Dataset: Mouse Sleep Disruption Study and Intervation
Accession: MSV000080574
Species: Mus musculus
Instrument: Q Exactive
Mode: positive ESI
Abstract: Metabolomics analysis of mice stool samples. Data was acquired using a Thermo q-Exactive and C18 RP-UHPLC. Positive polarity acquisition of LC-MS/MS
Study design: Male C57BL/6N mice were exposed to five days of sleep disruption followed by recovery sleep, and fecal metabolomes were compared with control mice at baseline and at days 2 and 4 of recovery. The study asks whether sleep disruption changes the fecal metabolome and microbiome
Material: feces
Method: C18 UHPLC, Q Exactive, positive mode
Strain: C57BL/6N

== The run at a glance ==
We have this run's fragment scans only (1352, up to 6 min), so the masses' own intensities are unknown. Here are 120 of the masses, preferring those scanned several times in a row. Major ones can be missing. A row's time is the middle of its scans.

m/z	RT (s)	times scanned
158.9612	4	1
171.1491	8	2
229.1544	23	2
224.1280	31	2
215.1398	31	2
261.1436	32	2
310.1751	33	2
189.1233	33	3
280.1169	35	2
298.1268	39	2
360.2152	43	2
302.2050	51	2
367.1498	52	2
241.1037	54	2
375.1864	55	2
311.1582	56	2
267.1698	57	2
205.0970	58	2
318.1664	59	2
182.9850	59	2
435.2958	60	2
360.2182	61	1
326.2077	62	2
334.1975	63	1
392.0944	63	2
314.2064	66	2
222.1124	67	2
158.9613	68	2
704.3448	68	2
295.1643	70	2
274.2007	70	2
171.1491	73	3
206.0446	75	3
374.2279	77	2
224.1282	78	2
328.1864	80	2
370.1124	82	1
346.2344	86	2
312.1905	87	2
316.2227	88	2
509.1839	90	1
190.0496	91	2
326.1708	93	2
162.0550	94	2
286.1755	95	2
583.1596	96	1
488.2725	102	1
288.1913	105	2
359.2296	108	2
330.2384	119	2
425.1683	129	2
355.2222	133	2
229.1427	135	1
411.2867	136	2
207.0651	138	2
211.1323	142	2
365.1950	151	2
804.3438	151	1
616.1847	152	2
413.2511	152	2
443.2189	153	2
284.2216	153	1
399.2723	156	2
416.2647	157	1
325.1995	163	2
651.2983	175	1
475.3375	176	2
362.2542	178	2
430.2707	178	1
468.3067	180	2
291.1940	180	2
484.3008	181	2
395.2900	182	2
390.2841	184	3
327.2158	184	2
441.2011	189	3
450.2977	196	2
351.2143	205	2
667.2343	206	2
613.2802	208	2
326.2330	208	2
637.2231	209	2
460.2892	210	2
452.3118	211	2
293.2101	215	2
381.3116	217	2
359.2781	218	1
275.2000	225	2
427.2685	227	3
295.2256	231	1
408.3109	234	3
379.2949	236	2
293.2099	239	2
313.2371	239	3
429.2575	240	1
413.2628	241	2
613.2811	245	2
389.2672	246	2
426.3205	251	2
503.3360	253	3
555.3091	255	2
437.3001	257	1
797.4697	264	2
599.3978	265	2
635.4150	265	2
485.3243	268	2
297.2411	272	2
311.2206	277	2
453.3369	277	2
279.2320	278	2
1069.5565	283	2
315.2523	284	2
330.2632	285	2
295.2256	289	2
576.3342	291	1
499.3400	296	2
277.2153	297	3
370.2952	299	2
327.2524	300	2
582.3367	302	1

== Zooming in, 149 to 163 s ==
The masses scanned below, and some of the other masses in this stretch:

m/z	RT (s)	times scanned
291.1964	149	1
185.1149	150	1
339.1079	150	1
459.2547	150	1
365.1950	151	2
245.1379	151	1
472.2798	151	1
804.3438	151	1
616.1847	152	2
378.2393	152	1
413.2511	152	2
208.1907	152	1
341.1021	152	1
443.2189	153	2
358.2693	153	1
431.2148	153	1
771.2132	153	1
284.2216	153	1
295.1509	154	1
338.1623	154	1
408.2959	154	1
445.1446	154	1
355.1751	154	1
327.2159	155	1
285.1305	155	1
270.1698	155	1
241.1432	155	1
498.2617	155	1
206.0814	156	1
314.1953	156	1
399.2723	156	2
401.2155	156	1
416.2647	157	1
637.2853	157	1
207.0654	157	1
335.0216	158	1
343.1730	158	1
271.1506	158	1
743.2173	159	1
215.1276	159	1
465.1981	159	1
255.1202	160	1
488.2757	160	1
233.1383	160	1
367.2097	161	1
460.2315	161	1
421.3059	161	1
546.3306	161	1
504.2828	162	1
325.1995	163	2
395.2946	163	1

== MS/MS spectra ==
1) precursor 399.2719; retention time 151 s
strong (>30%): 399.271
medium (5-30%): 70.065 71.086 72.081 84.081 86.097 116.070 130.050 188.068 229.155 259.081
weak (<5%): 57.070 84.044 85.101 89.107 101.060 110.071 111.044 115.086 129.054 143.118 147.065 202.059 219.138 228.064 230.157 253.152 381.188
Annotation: Low-mass fragments fit 130.050 C5H8NO3+, 116.070 C5H10NO2+, 115.086 C5H11N2O+, 89.107 C4H13N2+, 86.097 C5H12N+, 85.101 C6H13+, 84.081 C5H10N+, 84.044 C4H6NO+, 72.081 C4H10N+, 71.086 C5H11+, 70.065 C4H8N+, 57.070 C4H9+. Often a marker: 86.097 (leucine or isoleucine immonium), 84.081 (lysine or pipecolate immonium), 70.065 (proline immonium); isomers are possible.

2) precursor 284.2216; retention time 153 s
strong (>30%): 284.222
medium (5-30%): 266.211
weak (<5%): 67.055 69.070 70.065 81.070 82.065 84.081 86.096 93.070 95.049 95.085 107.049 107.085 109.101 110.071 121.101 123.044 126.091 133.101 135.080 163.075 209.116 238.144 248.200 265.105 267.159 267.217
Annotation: C16H30NO3+; most likely C16H29NO3 as [M+H]+. No structure assigned. (p = 0.77).
Fragment ions: 284.222 = C16H30NO3+ (precursor); 266.211 = C16H28NO2+; 248.200 = C16H26NO+; 135.080 = C9H11O+; 133.101 = C10H13+; 126.091 = C7H12NO+; 123.044 = C7H7O2+; 121.101 = C9H13+; 109.101 = C8H13+; 107.085 = C8H11+; 107.049 = C7H7O+; 95.085 = C7H11+; 95.049 = C6H7O+; 93.070 = C7H9+; 86.096 = C5H12N+; 84.081 = C5H10N+; 82.065 = C5H8N+; 81.070 = C6H9+; 70.065 = C4H8N+; 69.070 = C5H9+; 67.055 = C5H7+

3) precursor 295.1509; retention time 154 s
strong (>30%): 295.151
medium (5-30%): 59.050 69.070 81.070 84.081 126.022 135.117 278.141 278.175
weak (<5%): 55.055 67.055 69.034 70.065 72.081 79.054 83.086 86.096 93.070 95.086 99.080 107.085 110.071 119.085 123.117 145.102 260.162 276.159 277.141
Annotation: Losses from the precursor: H2O to 277.141. Low-mass fragments fit 145.102 C11H13+, 135.117 C10H15+, 123.117 C9H15+, 119.085 C9H11+, 107.085 C8H11+, 95.086 C7H11+, 93.070 C7H9+, 86.096 C5H12N+, 84.081 C5H10N+, 83.086 C6H11+, 81.070 C6H9+, 79.054 C6H7+, 72.081 C4H10N+, 70.065 C4H8N+, 69.070 C5H9+, 69.034 C4H5O+, 67.055 C5H7+, 59.050 C3H7O+, 55.055 C4H7+. Often a marker: 86.096 (leucine or isoleucine immonium), 84.081 (lysine or pipecolate immonium), 70.065 (proline immonium); isomers are possible.

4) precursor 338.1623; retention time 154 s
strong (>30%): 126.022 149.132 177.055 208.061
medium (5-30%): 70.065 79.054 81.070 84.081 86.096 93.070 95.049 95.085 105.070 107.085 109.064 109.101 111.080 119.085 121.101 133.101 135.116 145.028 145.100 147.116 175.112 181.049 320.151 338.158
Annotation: Losses from the precursor: H2O to 320.151. Formula candidates: C14H28NO6S+ 0.84; C17H25ClN3O2+ 0.15. Top candidate: [M+H]+ of C14H27NO6S. Assuming C14H28NO6S+: assigned ions: 320.151 C14H26NO5S+, 181.049 C9H9O4+, 177.055 C10H9O3+, 175.112 C12H15O+, 149.132 C11H17+, 147.116 C11H15+, 145.100 C11H13+, 145.028 C9H5O2+, 135.116 C10H15+, 133.101 C10H13+, 126.022 C2H8NO3S+, 121.101 C9H13+, 119.085 C9H11+, 111.080 C7H11O+, 109.101 C8H13+, 109.064 C7H9O+, 107.085 C8H11+, 105.070 C8H9+, 95.085 C7H11+, 95.049 C6H7O+, 93.070 C7H9+, 86.096 C5H12N+, 84.081 C5H10N+, 81.070 C6H9+, 79.054 C6H7+, 70.065 C4H8N+.

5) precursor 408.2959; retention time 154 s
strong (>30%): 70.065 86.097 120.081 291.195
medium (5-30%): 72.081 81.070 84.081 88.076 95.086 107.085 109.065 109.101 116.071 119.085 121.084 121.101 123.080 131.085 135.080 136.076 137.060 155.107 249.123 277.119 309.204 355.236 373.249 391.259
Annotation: Low-mass fragments fit 155.107 C9H15O2+, 136.076 C8H10NO+, 131.085 C10H11+, 121.101 C9H13+, 120.081 C8H10N+, 119.085 C9H11+, 116.071 C5H10NO2+, 109.101 C8H13+, 107.085 C8H11+, 95.086 C7H11+, 88.076 C4H10NO+, 86.097 C5H12N+, 84.081 C5H10N+, 81.070 C6H9+, 72.081 C4H10N+, 70.065 C4H8N+. Often a marker: 120.081 (phenylalanine immonium), 86.097 (leucine or isoleucine immonium), 84.081 (lysine or pipecolate immonium); isomers are possible. Formula candidates: C20H42NO7+ 0.30.

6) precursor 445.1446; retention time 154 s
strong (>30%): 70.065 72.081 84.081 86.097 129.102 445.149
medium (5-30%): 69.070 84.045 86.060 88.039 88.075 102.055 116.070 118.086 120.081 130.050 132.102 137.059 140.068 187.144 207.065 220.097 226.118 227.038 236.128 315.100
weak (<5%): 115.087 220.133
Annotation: Formula candidates: C18H25N2O11+ 0.54. Top candidate: [M+H]+ of C18H24N2O11. Assuming C18H25N2O11+: peaks explained: 236.128 C13H18NO3+, 220.133 C13H18NO2+, 220.097 C12H14NO3+, 207.065 C11H11O4+, 187.144 C9H19N2O2+, 137.059 C8H9O2+, 132.102 C6H14NO2+, 130.050 C5H8NO3+, 129.102 C6H13N2O+, 120.081 C8H10N+, 118.086 C5H12NO2+, 116.070 C5H10NO2+, 115.087 C5H11N2O+, 102.055 C4H8NO2+, 88.075 C4H10NO+, 88.039 C3H6NO2+, 86.097 C5H12N+, 86.060 C4H8NO+, 84.081 C5H10N+, 84.045 C4H6NO+, 72.081 C4H10N+, 70.065 C4H8N+, 69.070 C5H9+.

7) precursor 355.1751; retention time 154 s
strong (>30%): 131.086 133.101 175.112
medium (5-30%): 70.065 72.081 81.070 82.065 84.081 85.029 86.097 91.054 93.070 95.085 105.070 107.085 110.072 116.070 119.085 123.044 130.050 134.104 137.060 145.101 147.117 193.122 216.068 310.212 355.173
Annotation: Losses from the precursor: C6H10O5 to 193.122, C6H12O6 to 175.112. Low-mass fragments fit 147.117 C11H15+, 145.101 C11H13+, 133.101 C10H13+, 131.086 C10H11+, 130.050 C5H8NO3+, 119.085 C9H11+, 116.070 C5H10NO2+, 107.085 C8H11+, 105.070 C8H9+, 95.085 C7H11+, 93.070 C7H9+, 91.054 C7H7+, 86.097 C5H12N+, 85.029 C4H5O2+, 84.081 C5H10N+, 82.065 C5H8N+, 81.070 C6H9+, 72.081 C4H10N+, 70.065 C4H8N+. Often a marker: 84.081 (lysine or pipecolate immonium); isomers are possible. Formula candidates: C19H23N4O3+ 0.20.

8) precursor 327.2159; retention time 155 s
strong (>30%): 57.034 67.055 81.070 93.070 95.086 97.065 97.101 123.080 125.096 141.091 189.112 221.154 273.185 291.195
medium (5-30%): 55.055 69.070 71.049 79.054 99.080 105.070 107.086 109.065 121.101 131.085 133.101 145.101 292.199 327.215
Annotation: Losses from the precursor: 2 H2O to 291.195, 3 H2O to 273.185. Low-mass fragments fit 133.101 C10H13+, 131.085 C10H11+, 121.101 C9H13+, 109.065 C7H9O+, 107.086 C8H11+, 105.070 C8H9+, 97.101 C7H13+, 95.086 C7H11+, 93.070 C7H9+, 81.070 C6H9+, 79.054 C6H7+, 71.049 C4H7O+, 69.070 C5H9+, 67.055 C5H7+, 57.034 C3H5O+, 55.055 C4H7+.

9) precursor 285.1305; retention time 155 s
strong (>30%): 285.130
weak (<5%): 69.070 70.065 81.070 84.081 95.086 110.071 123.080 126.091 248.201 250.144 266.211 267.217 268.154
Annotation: Low-mass fragments fit 95.086 C7H11+, 84.081 C5H10N+, 81.070 C6H9+, 70.065 C4H8N+, 69.070 C5H9+. Often a marker: 84.081 (lysine or pipecolate immonium), 70.065 (proline immonium); isomers are possible.

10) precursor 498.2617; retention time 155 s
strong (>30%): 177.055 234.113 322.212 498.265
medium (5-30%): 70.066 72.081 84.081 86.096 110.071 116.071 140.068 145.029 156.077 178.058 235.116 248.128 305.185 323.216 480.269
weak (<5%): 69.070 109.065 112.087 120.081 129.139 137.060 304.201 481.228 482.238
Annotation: C27H36N3O6+; most likely C27H35N3O6 as [M+H]+. No structure assigned. (p = 0.94).
Fragment ions: 498.265 = C27H36N3O6+ (precursor); 322.212 = C17H28N3O3+; 305.185 = C17H25N2O3+; 248.128 = C14H18NO3+; 234.113 = C13H16NO3+; 177.055 = C10H9O3+; 156.077 = C6H10N3O2+; 145.029 = C9H5O2+; 116.071 = C5H10NO2+; 110.071 = C5H8N3+; 86.096 = C5H12N+; 84.081 = C5H10N+; 72.081 = C4H10N+; 70.066 = C4H8N+
Ranked candidates for C27H35N3O6 [M+H]+: Di-feruloyl-spermidine, COc1cc(C=CC(=O)NCCCCNCCCNC(=O)C=Cc2ccc(O)c(OC)c2)ccc1O, p=12%; COc1cc(C=CC(=O)NCCCN(CCCCN)C(=O)C=Cc2ccc(O)c(OC)c2)ccc1O, p=5%; COc1cc(C=CC(=O)NCCCCN(CCCN)C(=O)C=Cc2ccc(O)c(OC)c2)ccc1O, p=4%; not listed, p=79%

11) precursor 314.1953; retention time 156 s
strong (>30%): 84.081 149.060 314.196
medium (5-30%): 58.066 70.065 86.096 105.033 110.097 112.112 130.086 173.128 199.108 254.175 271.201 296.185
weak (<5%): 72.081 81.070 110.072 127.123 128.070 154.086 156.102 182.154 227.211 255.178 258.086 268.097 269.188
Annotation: Ion formula probably C16H28NO5+. This spectrum alone may not be enough to confirm it. (p = 0.63).
Fragment ions: 314.196 = C16H28NO5+ (precursor); 296.185 = C16H26NO4+; 254.175 = C14H24NO3+; 182.154 = C11H20NO+; 156.102 = C8H14NO2+; 154.086 = C8H12NO2+; 149.060 = C9H9O2+; 105.033 = C7H5O+; 81.070 = C6H9+

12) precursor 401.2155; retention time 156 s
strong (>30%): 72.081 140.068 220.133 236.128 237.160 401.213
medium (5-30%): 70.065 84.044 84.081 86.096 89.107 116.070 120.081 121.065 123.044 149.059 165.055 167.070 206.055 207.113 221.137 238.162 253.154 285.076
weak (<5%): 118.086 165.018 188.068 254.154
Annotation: Low-mass fragments fit 121.065 C8H9O+, 120.081 C8H10N+, 118.086 C5H12NO2+, 116.070 C5H10NO2+, 89.107 C4H13N2+, 86.096 C5H12N+, 84.081 C5H10N+, 84.044 C4H6NO+, 72.081 C4H10N+, 70.065 C4H8N+. Often a marker: 86.096 (leucine or isoleucine immonium), 70.065 (proline immonium); isomers are possible.

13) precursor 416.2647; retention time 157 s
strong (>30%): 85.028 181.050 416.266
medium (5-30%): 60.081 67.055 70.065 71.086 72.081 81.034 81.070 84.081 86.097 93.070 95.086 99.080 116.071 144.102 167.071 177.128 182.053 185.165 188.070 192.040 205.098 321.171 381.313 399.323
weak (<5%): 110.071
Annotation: Low-mass fragments fit 144.102 C7H14NO2+, 116.071 C5H10NO2+, 95.086 C7H11+, 93.070 C7H9+, 86.097 C5H12N+, 85.028 C4H5O2+, 84.081 C5H10N+, 81.070 C6H9+, 81.034 C5H5O+, 72.081 C4H10N+, 71.086 C5H11+, 70.065 C4H8N+, 67.055 C5H7+, 60.081 C3H10N+. Often a marker: 86.097 (leucine or isoleucine immonium), 85.028 (the acylcarnitine marker), 84.081 (lysine or pipecolate immonium); isomers are possible.

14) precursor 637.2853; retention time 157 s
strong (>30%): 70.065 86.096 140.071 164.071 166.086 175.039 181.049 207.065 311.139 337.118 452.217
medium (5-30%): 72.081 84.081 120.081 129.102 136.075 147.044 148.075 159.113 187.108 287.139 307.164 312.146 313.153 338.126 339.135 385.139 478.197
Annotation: C33H41N4O9+; most likely C33H40N4O9 as [M+H]+. No structure assigned. (p = 0.88). Likely class: Tetrapyrroles and derivatives.
Fragment ions: 478.197 = C26H28N3O6+; 452.217 = C25H30N3O5+; 385.139 = C20H21N2O6+; 339.135 = C19H19N2O4+; 338.126 = C19H18N2O4+•; 337.118 = C19H17N2O4+; 313.153 = C18H21N2O3+; 312.146 = C15H22NO6+; 311.139 = C18H19N2O3+; 307.164 = C16H23N2O4+; 287.139 = C16H19N2O3+; 207.065 = C11H11O4+; 187.108 = C8H15N2O3+; 181.049 = C9H9O4+; 175.039 = C10H7O3+; 166.086 = C9H12NO2+; 164.071 = C9H10NO2+; 159.113 = C7H15N2O2+; 148.075 = C9H10NO+; 147.044 = C9H7O2+; 140.071 = C7H10NO2+; 136.075 = C8H10NO+; 129.102 = C6H13N2O+; 120.081 = C8H10N+; 86.096 = C5H12N+; 84.081 = C5H10N+; 72.081 = C4H10N+; 70.065 = C4H8N+

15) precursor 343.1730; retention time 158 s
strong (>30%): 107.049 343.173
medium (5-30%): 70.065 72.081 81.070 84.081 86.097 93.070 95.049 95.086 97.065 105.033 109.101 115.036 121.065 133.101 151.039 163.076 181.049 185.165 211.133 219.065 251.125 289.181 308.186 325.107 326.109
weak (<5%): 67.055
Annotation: Low-mass fragments fit 133.101 C10H13+, 109.101 C8H13+, 95.086 C7H11+, 93.070 C7H9+, 86.097 C5H12N+, 84.081 C5H10N+, 81.070 C6H9+, 72.081 C4H10N+, 70.065 C4H8N+, 67.055 C5H7+. Often a marker: 86.097 (leucine or isoleucine immonium), 84.081 (lysine or pipecolate immonium), 70.065 (proline immonium); isomers are possible.

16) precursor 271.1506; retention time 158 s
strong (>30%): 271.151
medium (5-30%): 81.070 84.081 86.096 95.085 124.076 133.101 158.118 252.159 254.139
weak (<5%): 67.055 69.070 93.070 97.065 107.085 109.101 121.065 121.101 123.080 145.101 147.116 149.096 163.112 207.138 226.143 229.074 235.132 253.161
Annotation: Low-mass fragments fit 147.116 C11H15+, 145.101 C11H13+, 133.101 C10H13+, 121.101 C9H13+, 109.101 C8H13+, 107.085 C8H11+, 95.085 C7H11+, 93.070 C7H9+, 81.070 C6H9+, 69.070 C5H9+, 67.055 C5H7+.

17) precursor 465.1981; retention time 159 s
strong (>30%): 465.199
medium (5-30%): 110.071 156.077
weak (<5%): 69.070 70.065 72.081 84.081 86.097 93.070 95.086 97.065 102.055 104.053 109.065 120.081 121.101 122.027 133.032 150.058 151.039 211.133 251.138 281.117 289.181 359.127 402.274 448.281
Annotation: Ion formula C24H30N2NaO6+; adduct and structure open. Another ion of the same compound would help confirm this.

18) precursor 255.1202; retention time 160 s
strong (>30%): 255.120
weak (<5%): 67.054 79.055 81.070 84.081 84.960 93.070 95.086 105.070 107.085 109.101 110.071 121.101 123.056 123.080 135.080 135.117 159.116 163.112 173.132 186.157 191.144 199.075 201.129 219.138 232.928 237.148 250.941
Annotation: Low-mass fragments fit 109.101 C8H13+, 105.070 C8H9+, 95.086 C7H11+, 93.070 C7H9+, 84.081 C5H10N+, 81.070 C6H9+, 79.055 C6H7+, 67.054 C5H7+. Often a marker: 84.081 (lysine or pipecolate immonium); isomers are possible.

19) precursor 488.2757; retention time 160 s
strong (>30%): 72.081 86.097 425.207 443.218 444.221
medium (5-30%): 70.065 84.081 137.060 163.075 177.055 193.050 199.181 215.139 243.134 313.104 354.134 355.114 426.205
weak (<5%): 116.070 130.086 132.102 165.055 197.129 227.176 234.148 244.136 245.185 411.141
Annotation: Losses from the precursor: C2H7N to 443.218. Low-mass fragments fit 86.097 C5H12N+, 84.081 C5H10N+, 72.081 C4H10N+, 70.065 C4H8N+. Often a marker: 86.097 (leucine or isoleucine immonium); isomers are possible.

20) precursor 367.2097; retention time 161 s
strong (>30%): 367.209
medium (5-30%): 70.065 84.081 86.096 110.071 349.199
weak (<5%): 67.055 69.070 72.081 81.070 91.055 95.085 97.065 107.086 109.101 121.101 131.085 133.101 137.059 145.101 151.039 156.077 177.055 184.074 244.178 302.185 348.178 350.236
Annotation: Losses from the precursor: H2O to 349.199. Low-mass fragments fit 145.101 C11H13+, 133.101 C10H13+, 131.085 C10H11+, 121.101 C9H13+, 109.101 C8H13+, 107.086 C8H11+, 95.085 C7H11+, 91.055 C7H7+, 86.096 C5H12N+, 84.081 C5H10N+, 81.070 C6H9+, 72.081 C4H10N+, 70.065 C4H8N+, 69.070 C5H9+, 67.055 C5H7+. Often a marker: 91.055 (benzyl or tropylium), 84.081 (lysine or pipecolate immonium), 70.065 (proline immonium); isomers are possible. Formula candidates: C19H28N4NaO2+ 0.08.

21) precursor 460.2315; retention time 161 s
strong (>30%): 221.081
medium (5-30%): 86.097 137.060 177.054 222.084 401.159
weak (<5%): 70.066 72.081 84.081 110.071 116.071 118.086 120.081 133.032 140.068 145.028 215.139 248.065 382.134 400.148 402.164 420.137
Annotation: Ion formula probably C25H34NO7+. (p = 0.66).
Fragment ions: 401.159 = C22H25O7+; 221.081 = C12H13O4+; 177.054 = C10H9O3+; 137.060 = C8H9O2+; 86.097 = C5H12N+
Ranked candidates for C25H34NO7 [M]+: COc1cc(CC(CO)Oc2ccc(C=CC(=O)OCC[N+](C)(C)C)cc2OC)ccc1O (in silico), p=11%; not listed, p=89%

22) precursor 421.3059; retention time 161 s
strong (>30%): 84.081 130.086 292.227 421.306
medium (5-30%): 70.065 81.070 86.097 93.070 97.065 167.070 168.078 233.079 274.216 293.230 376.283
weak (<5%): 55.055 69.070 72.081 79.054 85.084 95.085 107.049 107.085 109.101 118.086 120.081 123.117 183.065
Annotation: Ion formula probably C24H41N2O4+. A better scan would help confirm this. (p = 0.71).
Fragment ions: 421.306 = C24H41N2O4+ (precursor); 376.283 = C23H38NO3+; 292.227 = C18H30NO2+; 274.216 = C18H28NO+; 167.070 = C9H11O3+; 130.086 = C6H12NO2+; 107.049 = C7H7O+; 97.065 = C6H9O+; 93.070 = C7H9+; 86.097 = C5H12N+; 84.081 = C5H10N+; 81.070 = C6H9+; 70.065 = C4H8N+; 55.055 = C4H7+

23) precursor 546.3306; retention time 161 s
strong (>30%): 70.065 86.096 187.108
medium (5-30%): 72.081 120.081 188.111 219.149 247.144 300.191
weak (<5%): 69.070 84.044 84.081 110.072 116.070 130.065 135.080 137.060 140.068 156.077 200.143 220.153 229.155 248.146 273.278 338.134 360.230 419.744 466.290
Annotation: C28H44N5O6+; most likely C28H43N5O6 as [M+H]+. No structure assigned. (p = 0.89). Likely class: Polypeptides.
Fragment ions: 466.290 = C24H40N3O6+; 300.191 = C14H26N3O4+; 247.144 = C14H19N2O2+; 219.149 = C13H19N2O+; 187.108 = C8H15N2O3+; 120.081 = C8H10N+; 86.096 = C5H12N+; 72.081 = C4H10N+; 70.065 = C4H8N+

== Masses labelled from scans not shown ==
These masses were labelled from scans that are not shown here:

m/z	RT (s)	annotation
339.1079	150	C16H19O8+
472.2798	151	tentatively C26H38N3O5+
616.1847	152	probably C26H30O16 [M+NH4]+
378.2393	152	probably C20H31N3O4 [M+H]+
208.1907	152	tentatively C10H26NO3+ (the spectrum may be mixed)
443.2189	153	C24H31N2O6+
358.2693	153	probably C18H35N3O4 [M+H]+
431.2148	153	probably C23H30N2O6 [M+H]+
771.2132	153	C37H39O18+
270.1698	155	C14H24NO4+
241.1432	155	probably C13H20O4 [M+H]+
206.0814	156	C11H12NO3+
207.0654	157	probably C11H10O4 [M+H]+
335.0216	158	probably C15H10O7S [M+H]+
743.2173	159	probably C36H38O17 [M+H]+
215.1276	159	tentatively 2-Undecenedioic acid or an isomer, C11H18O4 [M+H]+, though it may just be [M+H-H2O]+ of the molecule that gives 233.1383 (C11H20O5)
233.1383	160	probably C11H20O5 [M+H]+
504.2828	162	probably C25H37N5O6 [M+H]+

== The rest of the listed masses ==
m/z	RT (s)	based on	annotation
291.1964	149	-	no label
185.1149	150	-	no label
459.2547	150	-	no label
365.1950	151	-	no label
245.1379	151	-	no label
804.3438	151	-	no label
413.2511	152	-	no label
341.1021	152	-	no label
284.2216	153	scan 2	probably C16H29NO3 [M+H]+
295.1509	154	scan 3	no label
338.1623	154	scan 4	no label
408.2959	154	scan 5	no label
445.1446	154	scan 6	no label
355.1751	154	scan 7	no label
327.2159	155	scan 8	no label
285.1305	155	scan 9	no label
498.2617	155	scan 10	probably C27H35N3O6 [M+H]+
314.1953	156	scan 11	tentatively C16H28NO5+
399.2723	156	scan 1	no label
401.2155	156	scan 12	no label
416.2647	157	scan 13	no label
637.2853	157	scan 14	probably C33H40N4O9 [M+H]+
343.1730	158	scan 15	no label
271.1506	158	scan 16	no label
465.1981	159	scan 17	probably C24H30N2NaO6+
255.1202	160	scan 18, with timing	probably [M+Na]+ of the molecule that gives 233.1383 (C11H20O5)
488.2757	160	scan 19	no label
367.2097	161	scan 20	no label
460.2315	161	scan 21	tentatively C25H34NO7+
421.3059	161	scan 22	tentatively C24H41N2O4+
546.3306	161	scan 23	probably C28H43N5O6 [M+H]+
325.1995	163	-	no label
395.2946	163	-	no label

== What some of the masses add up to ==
- At 160 s, 2 masses probably come from one molecule, C11H20O5: 233.1383 [M+H]+ and 255.1202 [M+Na]+.